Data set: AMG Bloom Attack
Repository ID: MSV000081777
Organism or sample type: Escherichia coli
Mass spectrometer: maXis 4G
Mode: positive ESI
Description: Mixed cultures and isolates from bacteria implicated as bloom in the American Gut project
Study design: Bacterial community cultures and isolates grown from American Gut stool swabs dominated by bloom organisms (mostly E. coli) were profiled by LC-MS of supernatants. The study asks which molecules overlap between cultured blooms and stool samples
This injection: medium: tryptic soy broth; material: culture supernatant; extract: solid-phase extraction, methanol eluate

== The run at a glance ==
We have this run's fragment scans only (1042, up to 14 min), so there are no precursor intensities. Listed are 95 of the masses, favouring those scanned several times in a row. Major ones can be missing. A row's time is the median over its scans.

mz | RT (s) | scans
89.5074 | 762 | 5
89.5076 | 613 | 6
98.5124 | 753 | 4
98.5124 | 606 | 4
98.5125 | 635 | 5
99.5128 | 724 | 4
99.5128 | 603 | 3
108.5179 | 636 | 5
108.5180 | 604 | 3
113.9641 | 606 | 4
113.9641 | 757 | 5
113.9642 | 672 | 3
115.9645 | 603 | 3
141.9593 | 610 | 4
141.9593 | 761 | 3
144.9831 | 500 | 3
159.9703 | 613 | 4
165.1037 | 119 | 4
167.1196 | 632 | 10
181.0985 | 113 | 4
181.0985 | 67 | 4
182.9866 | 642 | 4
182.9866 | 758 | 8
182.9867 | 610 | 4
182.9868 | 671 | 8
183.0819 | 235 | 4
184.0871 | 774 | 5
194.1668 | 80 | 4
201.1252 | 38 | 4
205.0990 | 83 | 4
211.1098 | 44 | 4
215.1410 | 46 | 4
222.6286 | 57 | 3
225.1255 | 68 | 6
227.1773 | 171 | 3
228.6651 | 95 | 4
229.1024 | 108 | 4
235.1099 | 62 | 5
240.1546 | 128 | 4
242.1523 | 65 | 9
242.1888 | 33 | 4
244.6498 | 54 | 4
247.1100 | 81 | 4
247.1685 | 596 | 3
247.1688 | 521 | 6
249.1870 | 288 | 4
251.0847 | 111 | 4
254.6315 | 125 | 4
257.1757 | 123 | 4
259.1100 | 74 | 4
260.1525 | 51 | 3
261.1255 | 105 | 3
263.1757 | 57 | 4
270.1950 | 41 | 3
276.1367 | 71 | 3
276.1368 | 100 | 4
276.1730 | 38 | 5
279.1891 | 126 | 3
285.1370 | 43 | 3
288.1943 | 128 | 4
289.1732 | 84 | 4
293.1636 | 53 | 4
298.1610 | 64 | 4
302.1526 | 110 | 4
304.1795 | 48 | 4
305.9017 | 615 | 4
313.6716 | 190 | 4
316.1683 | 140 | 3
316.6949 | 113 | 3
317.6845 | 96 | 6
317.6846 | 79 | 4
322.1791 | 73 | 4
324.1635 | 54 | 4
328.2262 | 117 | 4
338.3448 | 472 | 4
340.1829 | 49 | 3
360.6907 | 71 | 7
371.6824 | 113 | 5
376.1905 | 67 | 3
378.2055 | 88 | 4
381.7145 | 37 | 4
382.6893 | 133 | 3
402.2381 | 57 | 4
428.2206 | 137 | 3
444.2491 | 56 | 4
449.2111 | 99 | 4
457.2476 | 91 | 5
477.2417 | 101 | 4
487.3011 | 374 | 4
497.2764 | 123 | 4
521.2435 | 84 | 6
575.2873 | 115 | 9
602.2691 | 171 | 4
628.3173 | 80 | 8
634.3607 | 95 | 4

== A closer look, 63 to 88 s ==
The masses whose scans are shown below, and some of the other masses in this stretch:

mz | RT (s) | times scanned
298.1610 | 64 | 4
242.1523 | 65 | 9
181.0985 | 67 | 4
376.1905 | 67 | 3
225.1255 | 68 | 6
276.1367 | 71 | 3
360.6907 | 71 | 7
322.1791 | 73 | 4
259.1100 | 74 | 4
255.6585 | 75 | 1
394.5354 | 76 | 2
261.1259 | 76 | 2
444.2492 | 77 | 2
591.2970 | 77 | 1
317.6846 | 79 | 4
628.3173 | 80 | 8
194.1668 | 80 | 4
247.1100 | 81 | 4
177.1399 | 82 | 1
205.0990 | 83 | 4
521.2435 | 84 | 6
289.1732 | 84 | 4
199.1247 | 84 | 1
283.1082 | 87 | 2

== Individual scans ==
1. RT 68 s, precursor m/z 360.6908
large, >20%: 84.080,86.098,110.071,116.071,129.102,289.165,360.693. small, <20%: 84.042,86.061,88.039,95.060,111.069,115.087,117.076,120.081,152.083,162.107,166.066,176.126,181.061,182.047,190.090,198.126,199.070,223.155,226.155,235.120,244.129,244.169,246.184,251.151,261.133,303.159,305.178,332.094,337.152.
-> Low-mass fragments fit 120.081 C8H10N+, 116.071 C5H10NO2+, 95.060 C5H7N2+, 86.098 C5H12N+, 84.080 C5H10N+. Possible markers: 86.098 (leucine or isoleucine immonium), 84.080 (lysine or pipecolate immonium). No confident formula. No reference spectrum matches.

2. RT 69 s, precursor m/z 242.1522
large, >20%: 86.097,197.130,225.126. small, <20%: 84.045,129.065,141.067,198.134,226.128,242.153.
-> Neutral losses: NH3 to 225.126, CH3NO to 197.130. Ion formula C11H20N3O3+; adduct and structure open. A better scan would help confirm this.

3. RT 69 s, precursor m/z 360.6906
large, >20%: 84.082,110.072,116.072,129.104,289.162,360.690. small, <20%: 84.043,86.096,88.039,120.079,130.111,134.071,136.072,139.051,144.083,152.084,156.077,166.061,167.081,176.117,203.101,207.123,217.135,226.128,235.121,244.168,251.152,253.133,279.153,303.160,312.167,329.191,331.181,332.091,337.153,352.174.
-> Low-mass fragments fit 129.104 C6H13N2O+, 116.072 C5H10NO2+, 88.039 C3H6NO2+, 86.096 C5H12N+, 84.082 C5H10N+. Possible markers: 86.096 (leucine or isoleucine immonium), 84.082 (lysine or pipecolate immonium). No confident formula. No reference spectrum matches.

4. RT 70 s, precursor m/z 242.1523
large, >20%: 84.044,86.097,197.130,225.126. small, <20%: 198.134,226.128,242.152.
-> Neutral losses: NH3 to 225.126, CH3NO to 197.130. Ion formula C11H20N3O3+; adduct and structure open. A better scan would help confirm this.

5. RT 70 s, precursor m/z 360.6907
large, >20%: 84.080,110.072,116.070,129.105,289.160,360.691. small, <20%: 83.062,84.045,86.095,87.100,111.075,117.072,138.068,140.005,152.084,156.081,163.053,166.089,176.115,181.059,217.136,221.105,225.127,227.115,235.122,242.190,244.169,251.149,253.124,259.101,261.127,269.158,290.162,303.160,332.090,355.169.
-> Low-mass fragments fit 156.081 C11H10N+, 116.070 C5H10NO2+, 86.095 C5H12N+, 84.080 C5H10N+, 84.045 C4H6NO+. Possible markers: 86.095 (leucine or isoleucine immonium), 84.080 (lysine or pipecolate immonium). No confident formula. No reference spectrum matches.

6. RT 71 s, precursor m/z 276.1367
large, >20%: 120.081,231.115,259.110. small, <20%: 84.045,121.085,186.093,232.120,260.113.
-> Neutral losses: NH3 to 259.110, CH3NO to 231.115. Peaks explained: 120.081 C8H10N+, 84.045 C4H6NO+. Ion formula C14H18N3O3+; adduct and structure open.

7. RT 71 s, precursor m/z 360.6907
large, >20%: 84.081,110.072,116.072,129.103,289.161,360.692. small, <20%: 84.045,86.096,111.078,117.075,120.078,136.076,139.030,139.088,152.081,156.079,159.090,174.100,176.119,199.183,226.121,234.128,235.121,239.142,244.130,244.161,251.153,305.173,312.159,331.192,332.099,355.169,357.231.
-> Low-mass fragments fit 129.103 C6H13N2O+, 86.096 C5H12N+, 84.081 C5H10N+, 84.045 C4H6NO+. Possible markers: 84.081 (lysine or pipecolate immonium), 84.045 (glutamate or glutamine fragment). No confident formula. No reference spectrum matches.

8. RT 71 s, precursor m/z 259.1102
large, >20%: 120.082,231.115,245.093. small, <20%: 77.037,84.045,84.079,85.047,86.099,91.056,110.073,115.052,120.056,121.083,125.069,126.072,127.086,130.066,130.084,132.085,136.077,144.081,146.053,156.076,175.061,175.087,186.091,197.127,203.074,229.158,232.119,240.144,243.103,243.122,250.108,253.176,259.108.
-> Neutral losses: CO to 231.115, C5H7NO3 to 130.066. Best ion formula, uncertain: C14H15N2O3+. A better scan would help confirm this.

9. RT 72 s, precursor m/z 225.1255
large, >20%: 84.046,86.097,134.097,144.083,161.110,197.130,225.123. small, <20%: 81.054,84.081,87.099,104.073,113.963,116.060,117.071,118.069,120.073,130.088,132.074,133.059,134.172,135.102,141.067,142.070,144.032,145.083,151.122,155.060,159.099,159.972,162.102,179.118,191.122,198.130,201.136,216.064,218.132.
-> Neutral losses: CO to 197.130, CH2O2 to 179.118, CH2O2 + H2O to 161.110. Ion formula C11H17N2O3+; adduct and structure open. A better scan would help confirm this.

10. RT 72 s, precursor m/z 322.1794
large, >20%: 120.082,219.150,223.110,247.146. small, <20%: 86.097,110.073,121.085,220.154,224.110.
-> Neutral losses: C2H5NO2 to 247.146. Assigned ions: 247.146 C14H19N2O2+, 219.150 C13H19N2O+, 120.082 C8H10N+, 86.097 C5H12N+. [M+H]+ of C16H23N3O4; probably Val-Phe-Gly, CC(C)C(N)C(=O)NC(Cc1ccccc1)C(=O)NCC(=O)O or a near isomer. Class: Polypeptides.

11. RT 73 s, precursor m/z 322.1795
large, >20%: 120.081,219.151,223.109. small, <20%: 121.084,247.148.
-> Neutral losses: C2H5NO2 to 247.148. Assigned product ions: 219.151 C13H19N2O+, 120.081 C8H10N+. [M+H]+ of C16H23N3O4; probably Val-Phe-Gly, CC(C)C(N)C(=O)NC(Cc1ccccc1)C(=O)NCC(=O)O or a near isomer. Class: Polypeptides.

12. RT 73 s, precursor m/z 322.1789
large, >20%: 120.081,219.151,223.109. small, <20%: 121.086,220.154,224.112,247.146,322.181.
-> Neutral losses: C2H5NO2 to 247.146. [M+H]+ of C16H23N3O4; probably Val-Phe-Gly, CC(C)C(N)C(=O)NC(Cc1ccccc1)C(=O)NCC(=O)O or a near isomer. Class: Polypeptides.

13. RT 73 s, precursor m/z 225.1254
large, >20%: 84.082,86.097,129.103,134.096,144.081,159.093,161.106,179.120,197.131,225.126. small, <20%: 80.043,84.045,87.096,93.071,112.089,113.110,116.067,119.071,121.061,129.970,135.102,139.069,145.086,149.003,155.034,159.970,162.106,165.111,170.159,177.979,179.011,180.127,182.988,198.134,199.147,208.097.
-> Neutral losses: NH3 to 208.097, CO to 197.131, CH2O2 to 179.120. Low-mass fragments fit 93.071 C7H9+, 86.097 C5H12N+, 84.045 C4H6NO+. Possible markers: 86.097 (leucine or isoleucine immonium), 84.045 (glutamate or glutamine fragment). Formula candidates: C11H17N2O3+ 0.52. If right, neutral C11H16N2O3, [M+H]+. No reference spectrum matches.

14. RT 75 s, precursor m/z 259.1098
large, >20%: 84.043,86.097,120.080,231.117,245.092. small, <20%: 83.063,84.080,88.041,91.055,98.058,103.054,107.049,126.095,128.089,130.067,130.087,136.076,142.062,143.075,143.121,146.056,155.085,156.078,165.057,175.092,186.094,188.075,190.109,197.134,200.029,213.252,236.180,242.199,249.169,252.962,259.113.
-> Fragment formulas: 245.092 C13H13N2O3+, 120.080 C8H10N+. Best ion formula, uncertain: C14H15N2O3+.

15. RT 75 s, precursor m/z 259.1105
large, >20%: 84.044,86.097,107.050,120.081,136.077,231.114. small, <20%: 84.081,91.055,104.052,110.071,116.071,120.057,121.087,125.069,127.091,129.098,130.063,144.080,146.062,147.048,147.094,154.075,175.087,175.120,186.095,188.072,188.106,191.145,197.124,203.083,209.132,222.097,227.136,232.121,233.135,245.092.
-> Neutral losses: CO to 231.114. Best ion formula, uncertain: C14H15N2O3+. A better scan would help confirm this.

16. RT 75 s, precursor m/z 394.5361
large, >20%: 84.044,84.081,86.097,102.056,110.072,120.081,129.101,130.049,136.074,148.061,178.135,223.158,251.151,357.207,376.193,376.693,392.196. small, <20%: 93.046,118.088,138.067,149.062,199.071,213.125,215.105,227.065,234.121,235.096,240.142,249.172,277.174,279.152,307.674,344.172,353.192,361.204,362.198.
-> Low-mass fragments fit 120.081 C8H10N+, 102.056 C4H8NO2+, 86.097 C5H12N+, 84.081 C5H10N+. Possible markers: 120.081 (phenylalanine immonium), 86.097 (leucine or isoleucine immonium), 84.081 (lysine or pipecolate immonium). No confident formula. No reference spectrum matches.

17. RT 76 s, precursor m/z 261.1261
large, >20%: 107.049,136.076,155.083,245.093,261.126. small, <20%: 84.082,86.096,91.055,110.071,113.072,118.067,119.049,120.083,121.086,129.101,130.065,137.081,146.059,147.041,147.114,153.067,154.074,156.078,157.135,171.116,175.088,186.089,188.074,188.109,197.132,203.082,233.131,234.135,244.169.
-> Neutral losses: CO to 233.131. Low-mass fragments fit 113.072 C5H9N2O+, 86.096 C5H12N+, 84.082 C5H10N+. Possible markers: 86.096 (leucine or isoleucine immonium). Formula candidates: C11H21N2O3S+ 0.24. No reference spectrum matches.

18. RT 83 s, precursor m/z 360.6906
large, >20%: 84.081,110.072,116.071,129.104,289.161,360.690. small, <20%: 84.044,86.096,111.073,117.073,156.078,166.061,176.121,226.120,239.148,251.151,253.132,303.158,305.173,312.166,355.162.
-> Low-mass fragments fit 129.104 C6H13N2O+, 116.071 C5H10NO2+, 86.096 C5H12N+, 84.081 C5H10N+. Possible markers: 84.081 (lysine or pipecolate immonium). No confident formula. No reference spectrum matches.

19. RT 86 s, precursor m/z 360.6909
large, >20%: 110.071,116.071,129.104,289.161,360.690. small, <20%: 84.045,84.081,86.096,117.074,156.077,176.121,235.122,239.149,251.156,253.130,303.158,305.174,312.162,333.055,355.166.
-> Low-mass fragments fit 129.104 C6H13N2O+, 116.071 C5H10NO2+, 86.096 C5H12N+, 84.081 C5H10N+, 84.045 C4H6NO+. Possible markers: 84.081 (lysine or pipecolate immonium). No confident formula. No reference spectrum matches.

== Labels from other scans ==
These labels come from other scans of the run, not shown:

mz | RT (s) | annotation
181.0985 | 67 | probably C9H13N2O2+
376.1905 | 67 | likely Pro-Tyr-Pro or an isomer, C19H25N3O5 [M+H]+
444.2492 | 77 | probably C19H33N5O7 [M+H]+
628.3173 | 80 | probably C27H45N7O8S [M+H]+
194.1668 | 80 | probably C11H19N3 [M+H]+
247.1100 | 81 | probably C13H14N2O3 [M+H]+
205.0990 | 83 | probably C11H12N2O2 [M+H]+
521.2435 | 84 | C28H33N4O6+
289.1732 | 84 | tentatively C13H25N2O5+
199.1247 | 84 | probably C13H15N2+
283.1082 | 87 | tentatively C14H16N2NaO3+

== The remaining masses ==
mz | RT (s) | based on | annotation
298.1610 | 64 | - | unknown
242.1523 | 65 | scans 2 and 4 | probably C11H20N3O3+
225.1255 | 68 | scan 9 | probably C11H17N2O3+
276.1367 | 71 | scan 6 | probably C14H18N3O3+
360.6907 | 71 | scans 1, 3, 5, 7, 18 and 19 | unknown
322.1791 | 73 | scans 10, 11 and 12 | likely Val-Phe-Gly or an isomer, C16H23N3O4 [M+H]+
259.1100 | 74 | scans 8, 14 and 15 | tentatively C14H15N2O3+
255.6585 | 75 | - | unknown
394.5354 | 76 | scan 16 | unknown
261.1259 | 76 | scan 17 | unknown
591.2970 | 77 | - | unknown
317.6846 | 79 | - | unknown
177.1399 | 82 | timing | probably [M+H-NH3]+ of the molecule that gives 194.1668 (C11H19N3)

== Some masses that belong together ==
- At 80 s, 2 masses probably come from one molecule, C11H19N3: 194.1668 [M+H]+ and 177.1399 [M+H-NH3]+.